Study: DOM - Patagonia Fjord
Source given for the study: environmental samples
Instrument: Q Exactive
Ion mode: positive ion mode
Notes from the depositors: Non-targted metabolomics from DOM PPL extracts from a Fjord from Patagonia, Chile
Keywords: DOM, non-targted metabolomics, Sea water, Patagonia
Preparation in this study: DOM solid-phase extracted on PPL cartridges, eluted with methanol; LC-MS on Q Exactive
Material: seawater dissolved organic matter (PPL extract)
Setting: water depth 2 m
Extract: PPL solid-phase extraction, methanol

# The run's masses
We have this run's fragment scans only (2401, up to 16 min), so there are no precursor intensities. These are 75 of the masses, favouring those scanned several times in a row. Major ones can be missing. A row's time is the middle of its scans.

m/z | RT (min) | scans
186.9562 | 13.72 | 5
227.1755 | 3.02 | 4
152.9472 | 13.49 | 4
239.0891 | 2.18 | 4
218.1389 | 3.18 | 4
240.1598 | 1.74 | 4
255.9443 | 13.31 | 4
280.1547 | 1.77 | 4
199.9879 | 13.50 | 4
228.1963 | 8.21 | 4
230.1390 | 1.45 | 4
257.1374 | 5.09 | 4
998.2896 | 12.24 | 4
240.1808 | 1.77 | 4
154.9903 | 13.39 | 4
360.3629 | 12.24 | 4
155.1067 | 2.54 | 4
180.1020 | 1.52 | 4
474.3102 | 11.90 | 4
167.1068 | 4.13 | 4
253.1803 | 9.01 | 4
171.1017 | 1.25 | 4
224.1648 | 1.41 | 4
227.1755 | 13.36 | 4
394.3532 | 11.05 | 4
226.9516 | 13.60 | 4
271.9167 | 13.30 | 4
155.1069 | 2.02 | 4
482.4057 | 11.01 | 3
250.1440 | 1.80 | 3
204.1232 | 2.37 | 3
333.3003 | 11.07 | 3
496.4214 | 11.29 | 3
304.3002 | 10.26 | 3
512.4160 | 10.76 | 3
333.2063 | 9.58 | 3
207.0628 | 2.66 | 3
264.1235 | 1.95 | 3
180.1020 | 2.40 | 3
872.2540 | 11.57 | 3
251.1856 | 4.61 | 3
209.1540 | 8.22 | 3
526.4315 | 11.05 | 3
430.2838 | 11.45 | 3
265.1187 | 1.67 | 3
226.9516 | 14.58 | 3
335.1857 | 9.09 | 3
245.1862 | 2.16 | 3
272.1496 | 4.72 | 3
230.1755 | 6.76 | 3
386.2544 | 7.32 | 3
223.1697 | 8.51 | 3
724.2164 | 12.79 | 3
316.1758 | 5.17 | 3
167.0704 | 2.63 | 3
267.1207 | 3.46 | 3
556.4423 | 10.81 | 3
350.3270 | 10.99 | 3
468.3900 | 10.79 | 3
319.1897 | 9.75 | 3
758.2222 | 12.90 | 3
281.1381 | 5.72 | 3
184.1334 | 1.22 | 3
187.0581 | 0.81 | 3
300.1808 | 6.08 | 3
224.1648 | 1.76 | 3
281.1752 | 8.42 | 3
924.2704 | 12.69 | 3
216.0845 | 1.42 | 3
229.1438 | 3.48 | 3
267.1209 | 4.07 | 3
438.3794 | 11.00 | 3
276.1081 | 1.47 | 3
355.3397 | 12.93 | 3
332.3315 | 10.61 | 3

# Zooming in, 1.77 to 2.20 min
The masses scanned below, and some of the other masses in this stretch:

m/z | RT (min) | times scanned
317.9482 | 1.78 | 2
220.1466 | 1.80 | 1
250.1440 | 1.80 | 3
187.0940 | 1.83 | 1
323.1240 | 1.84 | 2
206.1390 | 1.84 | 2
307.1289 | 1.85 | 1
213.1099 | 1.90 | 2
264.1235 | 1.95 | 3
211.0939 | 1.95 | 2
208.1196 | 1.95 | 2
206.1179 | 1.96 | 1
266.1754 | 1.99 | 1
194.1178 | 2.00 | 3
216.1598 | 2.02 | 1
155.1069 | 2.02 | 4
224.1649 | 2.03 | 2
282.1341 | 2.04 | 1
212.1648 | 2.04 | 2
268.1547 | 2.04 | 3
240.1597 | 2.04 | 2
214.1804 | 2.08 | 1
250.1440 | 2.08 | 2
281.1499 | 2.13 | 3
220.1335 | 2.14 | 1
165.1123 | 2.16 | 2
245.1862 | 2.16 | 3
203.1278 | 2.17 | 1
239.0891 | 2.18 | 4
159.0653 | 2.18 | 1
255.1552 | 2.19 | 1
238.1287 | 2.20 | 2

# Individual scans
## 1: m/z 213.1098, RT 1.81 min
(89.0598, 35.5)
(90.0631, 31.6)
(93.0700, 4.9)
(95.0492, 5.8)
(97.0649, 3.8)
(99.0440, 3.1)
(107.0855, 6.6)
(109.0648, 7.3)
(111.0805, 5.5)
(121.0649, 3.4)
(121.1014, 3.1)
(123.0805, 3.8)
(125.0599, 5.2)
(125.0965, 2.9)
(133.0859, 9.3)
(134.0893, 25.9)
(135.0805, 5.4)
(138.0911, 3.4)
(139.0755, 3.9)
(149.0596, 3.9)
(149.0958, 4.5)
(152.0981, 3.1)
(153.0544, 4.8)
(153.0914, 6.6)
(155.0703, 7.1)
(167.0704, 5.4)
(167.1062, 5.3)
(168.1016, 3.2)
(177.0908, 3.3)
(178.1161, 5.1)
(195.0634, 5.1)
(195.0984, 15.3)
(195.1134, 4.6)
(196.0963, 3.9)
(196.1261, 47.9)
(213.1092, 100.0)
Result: Tentative composition C7H13N6O2+. The call may need more than this one scan.

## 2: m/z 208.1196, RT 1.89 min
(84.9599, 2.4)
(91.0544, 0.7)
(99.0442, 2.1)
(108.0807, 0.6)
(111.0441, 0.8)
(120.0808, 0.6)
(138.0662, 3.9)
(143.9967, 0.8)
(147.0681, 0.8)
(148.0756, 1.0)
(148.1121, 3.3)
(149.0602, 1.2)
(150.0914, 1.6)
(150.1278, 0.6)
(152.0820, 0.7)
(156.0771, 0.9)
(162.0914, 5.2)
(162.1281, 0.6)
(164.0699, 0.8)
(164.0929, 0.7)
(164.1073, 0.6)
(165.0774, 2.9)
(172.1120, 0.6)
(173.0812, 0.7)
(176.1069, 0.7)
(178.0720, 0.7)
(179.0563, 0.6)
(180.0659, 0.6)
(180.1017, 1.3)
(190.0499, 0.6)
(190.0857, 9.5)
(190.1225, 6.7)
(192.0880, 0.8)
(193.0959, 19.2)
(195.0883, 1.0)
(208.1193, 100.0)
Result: Tentative composition C9H14N5O+. Estimated probability 0.88.
Candidates for C9H13N5O [M+H]+, with the chance of each:
2-(dimethylamino)-3,7-dimethylpurin-6-one, CN(C)c1nc(=O)c2c(ncn2C)n1C 9%
2-(dimethylamino)-1,9-dimethylpurin-6-one, CN(C)c1nc2c(ncn2C)c(=O)n1C 6%
something else 85%
Annotated peaks:
208.1193 = C9H14N5O+ (precursor)
193.0959 = C8H11N5O+•
190.0857 = C9H10N4O+•
165.0774 = C7H9N4O+
138.0662 = C6H8N3O+

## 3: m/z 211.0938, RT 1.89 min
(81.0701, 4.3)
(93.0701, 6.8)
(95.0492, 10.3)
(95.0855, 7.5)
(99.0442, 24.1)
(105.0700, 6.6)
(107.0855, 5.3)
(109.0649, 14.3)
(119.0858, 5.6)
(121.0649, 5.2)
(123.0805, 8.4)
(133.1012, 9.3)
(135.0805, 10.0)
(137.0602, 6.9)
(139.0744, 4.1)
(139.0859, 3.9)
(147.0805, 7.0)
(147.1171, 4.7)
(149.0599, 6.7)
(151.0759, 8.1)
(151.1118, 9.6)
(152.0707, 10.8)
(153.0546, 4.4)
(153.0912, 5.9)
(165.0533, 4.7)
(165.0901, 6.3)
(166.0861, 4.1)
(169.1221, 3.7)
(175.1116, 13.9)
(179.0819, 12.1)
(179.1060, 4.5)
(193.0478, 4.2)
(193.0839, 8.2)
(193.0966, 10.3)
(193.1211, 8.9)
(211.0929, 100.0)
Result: Tentative composition C9H16NaO4+. This scan alone may not settle the call. Estimated probability 0.79.
Annotated peaks:
211.0929 = C9H16NaO4+ (precursor)
193.0839 = C9H14NaO3+
153.0912 = C9H13O2+
151.0759 = C9H11O2+
137.0602 = C8H9O2+
121.0649 = C8H9O+
119.0858 = C9H11+
109.0649 = C7H9O+
107.0855 = C8H11+
105.0700 = C8H9+
99.0442 = C5H7O2+
95.0855 = C7H11+
95.0492 = C6H7O+
93.0701 = C7H9+
81.0701 = C6H9+

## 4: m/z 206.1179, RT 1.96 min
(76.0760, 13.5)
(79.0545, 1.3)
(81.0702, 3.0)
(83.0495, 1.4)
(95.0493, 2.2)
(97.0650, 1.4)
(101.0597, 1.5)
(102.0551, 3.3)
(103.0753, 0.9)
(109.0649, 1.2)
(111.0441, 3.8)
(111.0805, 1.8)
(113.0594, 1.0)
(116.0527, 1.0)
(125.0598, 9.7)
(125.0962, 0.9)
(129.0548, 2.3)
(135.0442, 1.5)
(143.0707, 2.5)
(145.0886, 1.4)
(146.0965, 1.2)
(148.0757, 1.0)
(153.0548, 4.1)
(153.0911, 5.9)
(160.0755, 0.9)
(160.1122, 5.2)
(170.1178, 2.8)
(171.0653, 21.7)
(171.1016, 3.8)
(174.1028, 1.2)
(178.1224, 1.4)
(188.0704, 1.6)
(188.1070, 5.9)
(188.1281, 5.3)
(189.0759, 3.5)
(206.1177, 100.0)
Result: Tentative composition C12H16NO2+. Estimated probability 0.79.
Annotated peaks:
206.1177 = C12H16NO2+ (precursor)
188.1070 = C12H14NO+
178.1224 = C11H16NO+
160.1122 = C11H14N+
160.0755 = C10H10NO+
153.0911 = C9H13O2+
148.0757 = C9H10NO+
146.0965 = C10H12N+
135.0442 = C8H7O2+
125.0962 = C8H13O+
125.0598 = C7H9O2+
113.0594 = C6H9O2+
111.0805 = C7H11O+
111.0441 = C6H7O2+
109.0649 = C7H9O+
103.0753 = C5H11O2+
102.0551 = C4H8NO2+
101.0597 = C5H9O2+
97.0650 = C6H9O+
95.0493 = C6H7O+
83.0495 = C5H7O+
81.0702 = C6H9+
79.0545 = C6H7+
76.0760 = C3H10NO+

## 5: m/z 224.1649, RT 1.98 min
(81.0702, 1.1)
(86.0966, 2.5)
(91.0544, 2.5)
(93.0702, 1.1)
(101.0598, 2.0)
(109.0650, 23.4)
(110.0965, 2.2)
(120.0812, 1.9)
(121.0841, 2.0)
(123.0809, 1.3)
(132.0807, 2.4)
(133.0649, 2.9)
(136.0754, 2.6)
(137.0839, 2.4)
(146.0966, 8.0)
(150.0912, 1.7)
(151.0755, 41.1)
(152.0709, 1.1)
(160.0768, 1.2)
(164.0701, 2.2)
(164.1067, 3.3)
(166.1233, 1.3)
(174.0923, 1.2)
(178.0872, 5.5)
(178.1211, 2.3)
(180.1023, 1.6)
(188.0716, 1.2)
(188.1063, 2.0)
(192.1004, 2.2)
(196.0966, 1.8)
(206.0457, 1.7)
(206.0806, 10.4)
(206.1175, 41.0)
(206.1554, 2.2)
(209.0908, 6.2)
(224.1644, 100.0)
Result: Tentative composition C13H22NO2+. Estimated probability 0.82.
Candidates for C13H21NO2 [M+H]+, with the chance of each:
CCCCNCCc1ccc(O)c(OC)c1 15%
something else 85%
Annotated peaks:
224.1644 = C13H22NO2+ (precursor)
164.1067 = C10H14NO+
151.0755 = C9H11O2+
150.0912 = C9H12NO+
146.0966 = C10H12N+
136.0754 = C8H10NO+
120.0812 = C8H10N+
110.0965 = C7H12N+
109.0650 = C7H9O+
101.0598 = C5H9O2+
91.0544 = C7H7+
86.0966 = C5H12N+

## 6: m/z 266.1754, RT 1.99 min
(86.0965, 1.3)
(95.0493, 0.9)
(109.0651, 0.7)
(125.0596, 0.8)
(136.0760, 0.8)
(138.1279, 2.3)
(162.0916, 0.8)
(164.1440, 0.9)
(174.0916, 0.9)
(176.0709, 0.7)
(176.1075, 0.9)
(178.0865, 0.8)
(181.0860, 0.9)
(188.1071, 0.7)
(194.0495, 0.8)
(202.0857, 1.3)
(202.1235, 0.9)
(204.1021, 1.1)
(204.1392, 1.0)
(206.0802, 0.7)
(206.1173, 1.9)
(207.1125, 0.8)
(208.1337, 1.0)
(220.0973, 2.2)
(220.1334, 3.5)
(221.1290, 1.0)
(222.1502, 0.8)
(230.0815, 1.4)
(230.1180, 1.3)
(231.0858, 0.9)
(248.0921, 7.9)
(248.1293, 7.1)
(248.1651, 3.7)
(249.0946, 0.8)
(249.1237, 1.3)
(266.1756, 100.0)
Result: Tentative composition C15H24NO3+.

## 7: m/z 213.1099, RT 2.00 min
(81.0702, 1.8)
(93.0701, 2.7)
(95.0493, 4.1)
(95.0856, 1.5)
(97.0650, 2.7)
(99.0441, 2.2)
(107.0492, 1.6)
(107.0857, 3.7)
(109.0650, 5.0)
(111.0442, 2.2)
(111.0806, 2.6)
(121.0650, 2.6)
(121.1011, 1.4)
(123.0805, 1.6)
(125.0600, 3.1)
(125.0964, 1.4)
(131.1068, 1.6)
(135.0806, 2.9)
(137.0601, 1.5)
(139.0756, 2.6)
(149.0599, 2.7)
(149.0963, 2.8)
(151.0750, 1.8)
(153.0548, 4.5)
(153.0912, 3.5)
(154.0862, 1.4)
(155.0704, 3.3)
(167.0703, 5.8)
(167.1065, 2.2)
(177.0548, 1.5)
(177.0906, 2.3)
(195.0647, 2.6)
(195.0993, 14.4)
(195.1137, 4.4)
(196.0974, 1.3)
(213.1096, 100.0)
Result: Precursor loses H2O to 195.0993. By mass alone: 155.0704 C8H11O3+, 154.0862 C8H12NO2+, 153.0548 C8H9O3+, 139.0756 C8H11O2+, 137.0601 C8H9O2+, 131.1068 C7H15O2+.

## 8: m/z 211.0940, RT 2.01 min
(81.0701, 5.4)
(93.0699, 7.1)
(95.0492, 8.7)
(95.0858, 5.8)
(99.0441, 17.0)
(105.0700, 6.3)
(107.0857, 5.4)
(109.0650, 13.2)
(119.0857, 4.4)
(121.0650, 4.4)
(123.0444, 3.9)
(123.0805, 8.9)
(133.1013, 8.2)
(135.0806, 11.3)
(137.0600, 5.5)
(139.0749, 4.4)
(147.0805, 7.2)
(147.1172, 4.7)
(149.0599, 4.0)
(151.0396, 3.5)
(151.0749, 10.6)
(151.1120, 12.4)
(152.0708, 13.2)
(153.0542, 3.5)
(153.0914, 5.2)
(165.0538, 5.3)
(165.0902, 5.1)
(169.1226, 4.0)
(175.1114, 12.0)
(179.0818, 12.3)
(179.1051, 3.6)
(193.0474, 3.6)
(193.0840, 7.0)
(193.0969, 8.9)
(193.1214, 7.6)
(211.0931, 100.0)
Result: Precursor loses H2O to 193.0840. By mass alone: 152.0708 C8H10NO2+, 137.0600 C8H9O2+, 99.0441 C5H7O2+, 95.0858 C7H11+, 81.0701 C6H9+.

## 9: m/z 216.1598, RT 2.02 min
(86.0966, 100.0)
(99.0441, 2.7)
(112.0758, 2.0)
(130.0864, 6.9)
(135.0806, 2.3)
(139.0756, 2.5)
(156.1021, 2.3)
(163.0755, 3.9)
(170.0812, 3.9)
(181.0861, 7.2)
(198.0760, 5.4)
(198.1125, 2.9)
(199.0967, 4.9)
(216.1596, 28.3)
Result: Ion C11H22NO3+, likely [M+H]+ of C11H21NO3; structure open. Estimated probability 0.87.
Candidates for C11H21NO3 [M+H]+, with the chance of each:
CC(=O)CC(C)NC(CC(C)C)C(=O)O 8%
Ethyl 3-(N-butylacetamido)propionate, CCCCN(CCC(=O)OCC)C(C)=O 5%
4-methyl-2-(pentanoylamino)pentanoic acid, CCCCC(=O)NC(CC(C)C)C(=O)O (in silico) 3%
something else 84%
Annotated peaks:
216.1596 = C11H22NO3+ (precursor)
130.0864 = C6H12NO2+
86.0966 = C5H12N+

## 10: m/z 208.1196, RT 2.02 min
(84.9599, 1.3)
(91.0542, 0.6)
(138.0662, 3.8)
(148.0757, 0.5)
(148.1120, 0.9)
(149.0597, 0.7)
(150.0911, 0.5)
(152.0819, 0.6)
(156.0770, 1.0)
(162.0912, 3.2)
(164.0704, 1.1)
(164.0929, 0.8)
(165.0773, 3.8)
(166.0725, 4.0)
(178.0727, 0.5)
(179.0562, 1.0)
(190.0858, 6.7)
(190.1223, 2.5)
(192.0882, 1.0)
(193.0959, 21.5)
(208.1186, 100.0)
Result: Tentative composition C9H14N5O+. Estimated probability 0.88.
Candidates for C9H13N5O [M+H]+, with the chance of each:
2-(dimethylamino)-3,7-dimethylpurin-6-one, CN(C)c1nc(=O)c2c(ncn2C)n1C 10%
2-(dimethylamino)-1,9-dimethylpurin-6-one, CN(C)c1nc2c(ncn2C)c(=O)n1C 6%
something else 84%
Annotated peaks:
208.1186 = C9H14N5O+ (precursor)
193.0959 = C8H11N5O+•
190.0858 = C9H10N4O+•
166.0725 = C6H8N5O+
165.0773 = C7H9N4O+
138.0662 = C6H8N3O+

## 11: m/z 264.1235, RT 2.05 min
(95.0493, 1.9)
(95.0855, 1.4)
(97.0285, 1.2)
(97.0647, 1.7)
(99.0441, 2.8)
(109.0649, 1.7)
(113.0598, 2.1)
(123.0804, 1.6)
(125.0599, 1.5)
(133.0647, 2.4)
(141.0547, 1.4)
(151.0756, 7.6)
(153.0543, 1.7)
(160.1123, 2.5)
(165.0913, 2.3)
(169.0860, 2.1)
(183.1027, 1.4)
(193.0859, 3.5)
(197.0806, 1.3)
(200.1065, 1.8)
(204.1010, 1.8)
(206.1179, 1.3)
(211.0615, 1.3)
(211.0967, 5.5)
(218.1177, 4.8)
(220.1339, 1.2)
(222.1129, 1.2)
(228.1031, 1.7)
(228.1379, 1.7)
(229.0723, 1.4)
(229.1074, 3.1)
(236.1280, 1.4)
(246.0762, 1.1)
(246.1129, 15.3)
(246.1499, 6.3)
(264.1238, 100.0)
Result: The ion is C14H18NO4+. Estimated probability 0.99.
Annotated peaks:
264.1238 = C14H18NO4+ (precursor)
246.1129 = C14H16NO3+
236.1280 = C13H18NO3+
222.1129 = C12H16NO3+
220.1339 = C13H18NO2+
218.1177 = C13H16NO2+
211.0967 = C11H15O4+
206.1179 = C12H16NO2+
204.1010 = C12H14NO2+
200.1065 = C13H14NO+
197.0806 = C10H13O4+
193.0859 = C11H13O3+
169.0860 = C9H13O3+
165.0913 = C10H13O2+
160.1123 = C11H14N+
153.0543 = C8H9O3+
151.0756 = C9H11O2+
141.0547 = C7H9O3+
133.0647 = C9H9O+
125.0599 = C7H9O2+
113.0598 = C6H9O2+
109.0649 = C7H9O+
99.0441 = C5H7O2+
97.0647 = C6H9O+
97.0285 = C5H5O2+
95.0855 = C7H11+
95.0493 = C6H7O+

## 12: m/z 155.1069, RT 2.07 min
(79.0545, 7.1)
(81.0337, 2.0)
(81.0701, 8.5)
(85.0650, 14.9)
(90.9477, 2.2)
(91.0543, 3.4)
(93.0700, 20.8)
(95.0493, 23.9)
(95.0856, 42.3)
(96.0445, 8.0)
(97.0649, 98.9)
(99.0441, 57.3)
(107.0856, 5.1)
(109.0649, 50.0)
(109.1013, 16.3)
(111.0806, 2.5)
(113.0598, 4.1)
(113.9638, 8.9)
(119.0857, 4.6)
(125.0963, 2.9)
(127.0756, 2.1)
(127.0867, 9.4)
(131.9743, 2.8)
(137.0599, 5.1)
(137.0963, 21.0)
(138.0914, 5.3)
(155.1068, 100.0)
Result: Ion C9H15O2+, likely [M+H]+ of C9H14O2; structure open. Estimated probability 0.96.
Candidates for C9H14O2 [M+H]+, with the chance of each:
4-Oxo-2-nonenal, CCCCCC(=O)C=CC=O 9%
3Z-Nonen-2,5-dione, CCCCC(=O)C=CC(C)=O 6%
5-pentyl-3H-furan-2-one, CCCCCC1=CCC(=O)O1 5%
(5-butylfuran-2-yl)methanol, CCCCc1ccc(CO)o1 3%
something else 77%
Annotated peaks:
155.1068 = C9H15O2+ (precursor)
137.0963 = C9H13O+
119.0857 = C9H11+
113.0598 = C6H9O2+
109.1013 = C8H13+
109.0649 = C7H9O+
107.0856 = C8H11+
99.0441 = C5H7O2+
97.0649 = C6H9O+
95.0856 = C7H11+
95.0493 = C6H7O+
93.0700 = C7H9+
85.0650 = C5H9O+
81.0701 = C6H9+
79.0545 = C6H7+

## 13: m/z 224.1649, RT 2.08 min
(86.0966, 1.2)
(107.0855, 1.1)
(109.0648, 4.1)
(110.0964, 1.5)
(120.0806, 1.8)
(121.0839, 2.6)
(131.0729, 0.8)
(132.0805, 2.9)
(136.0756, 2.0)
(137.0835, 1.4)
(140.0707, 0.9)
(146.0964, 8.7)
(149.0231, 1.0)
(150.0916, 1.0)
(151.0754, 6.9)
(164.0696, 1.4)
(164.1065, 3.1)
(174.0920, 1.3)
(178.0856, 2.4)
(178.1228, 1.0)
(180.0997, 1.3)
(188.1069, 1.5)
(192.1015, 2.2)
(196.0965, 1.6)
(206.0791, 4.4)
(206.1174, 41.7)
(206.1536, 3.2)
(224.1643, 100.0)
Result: Tentative composition C13H22NO2+.

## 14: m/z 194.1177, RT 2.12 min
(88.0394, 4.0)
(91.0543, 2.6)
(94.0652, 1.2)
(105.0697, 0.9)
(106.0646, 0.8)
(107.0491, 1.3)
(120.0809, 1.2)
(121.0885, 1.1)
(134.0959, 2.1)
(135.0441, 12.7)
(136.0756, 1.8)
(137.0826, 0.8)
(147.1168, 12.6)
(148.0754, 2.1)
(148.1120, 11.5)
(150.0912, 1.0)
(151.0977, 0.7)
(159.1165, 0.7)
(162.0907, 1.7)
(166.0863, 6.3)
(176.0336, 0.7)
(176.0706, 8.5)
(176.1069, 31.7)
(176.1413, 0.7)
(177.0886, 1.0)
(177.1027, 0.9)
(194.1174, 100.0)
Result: The ion is C11H16NO2+. Estimated probability 1.00.
Annotated peaks:
194.1174 = C11H16NO2+ (precursor)
176.1069 = C11H14NO+
166.0863 = C9H12NO2+
162.0907 = C10H12NO+
148.1120 = C10H14N+
148.0754 = C9H10NO+
136.0756 = C8H10NO+
135.0441 = C8H7O2+
134.0959 = C9H12N+
107.0491 = C7H7O+
91.0543 = C7H7+
88.0394 = C3H6NO2+

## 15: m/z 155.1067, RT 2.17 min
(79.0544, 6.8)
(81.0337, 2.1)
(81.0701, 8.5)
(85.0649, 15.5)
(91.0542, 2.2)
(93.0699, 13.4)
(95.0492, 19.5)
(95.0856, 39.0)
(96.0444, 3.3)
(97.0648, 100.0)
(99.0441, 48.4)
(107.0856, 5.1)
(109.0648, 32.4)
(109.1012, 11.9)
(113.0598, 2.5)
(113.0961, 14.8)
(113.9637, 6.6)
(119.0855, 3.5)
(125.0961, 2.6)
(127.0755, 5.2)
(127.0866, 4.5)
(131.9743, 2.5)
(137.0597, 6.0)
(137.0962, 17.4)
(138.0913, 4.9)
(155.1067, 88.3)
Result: The ion is C9H15O2+. Estimated probability 1.00.
Annotated peaks:
155.1067 = C9H15O2+ (precursor)
137.0962 = C9H13O+
127.0755 = C7H11O2+
113.0961 = C7H13O+
109.1012 = C8H13+
109.0648 = C7H9O+
107.0856 = C8H11+
99.0441 = C5H7O2+
97.0648 = C6H9O+
95.0856 = C7H11+
95.0492 = C6H7O+
93.0699 = C7H9+
85.0649 = C5H9O+
81.0701 = C6H9+
79.0544 = C6H7+

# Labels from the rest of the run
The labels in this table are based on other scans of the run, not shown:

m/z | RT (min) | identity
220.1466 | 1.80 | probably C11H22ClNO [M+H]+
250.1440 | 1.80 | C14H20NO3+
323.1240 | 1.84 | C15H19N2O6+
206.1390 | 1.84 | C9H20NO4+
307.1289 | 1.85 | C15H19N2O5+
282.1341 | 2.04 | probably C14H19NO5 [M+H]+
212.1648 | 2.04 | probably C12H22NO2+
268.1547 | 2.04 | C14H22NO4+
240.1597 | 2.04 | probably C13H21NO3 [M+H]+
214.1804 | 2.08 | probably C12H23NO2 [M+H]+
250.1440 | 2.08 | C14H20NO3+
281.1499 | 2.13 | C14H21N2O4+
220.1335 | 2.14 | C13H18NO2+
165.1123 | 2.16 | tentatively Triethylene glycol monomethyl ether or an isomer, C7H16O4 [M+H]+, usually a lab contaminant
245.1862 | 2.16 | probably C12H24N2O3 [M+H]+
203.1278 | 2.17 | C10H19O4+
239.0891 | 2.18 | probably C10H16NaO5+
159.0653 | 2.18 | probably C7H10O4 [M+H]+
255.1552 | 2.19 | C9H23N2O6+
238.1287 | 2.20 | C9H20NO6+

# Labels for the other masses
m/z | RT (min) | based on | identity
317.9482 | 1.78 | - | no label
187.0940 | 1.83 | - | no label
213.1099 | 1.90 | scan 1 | tentatively C7H13N6O2+
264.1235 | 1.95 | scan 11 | C14H18NO4+
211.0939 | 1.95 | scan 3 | tentatively C9H16NaO4+
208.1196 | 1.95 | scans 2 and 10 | tentatively C9H14N5O+
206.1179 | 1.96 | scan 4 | tentatively C12H16NO2+
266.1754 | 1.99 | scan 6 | tentatively C15H24NO3+
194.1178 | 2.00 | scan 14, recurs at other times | C11H16NO2+ (perhaps background, or a peak's tail)
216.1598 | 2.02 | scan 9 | probably C11H21NO3 [M+H]+
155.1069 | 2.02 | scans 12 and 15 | probably C9H14O2 [M+H]+
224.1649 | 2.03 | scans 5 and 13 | tentatively C13H22NO2+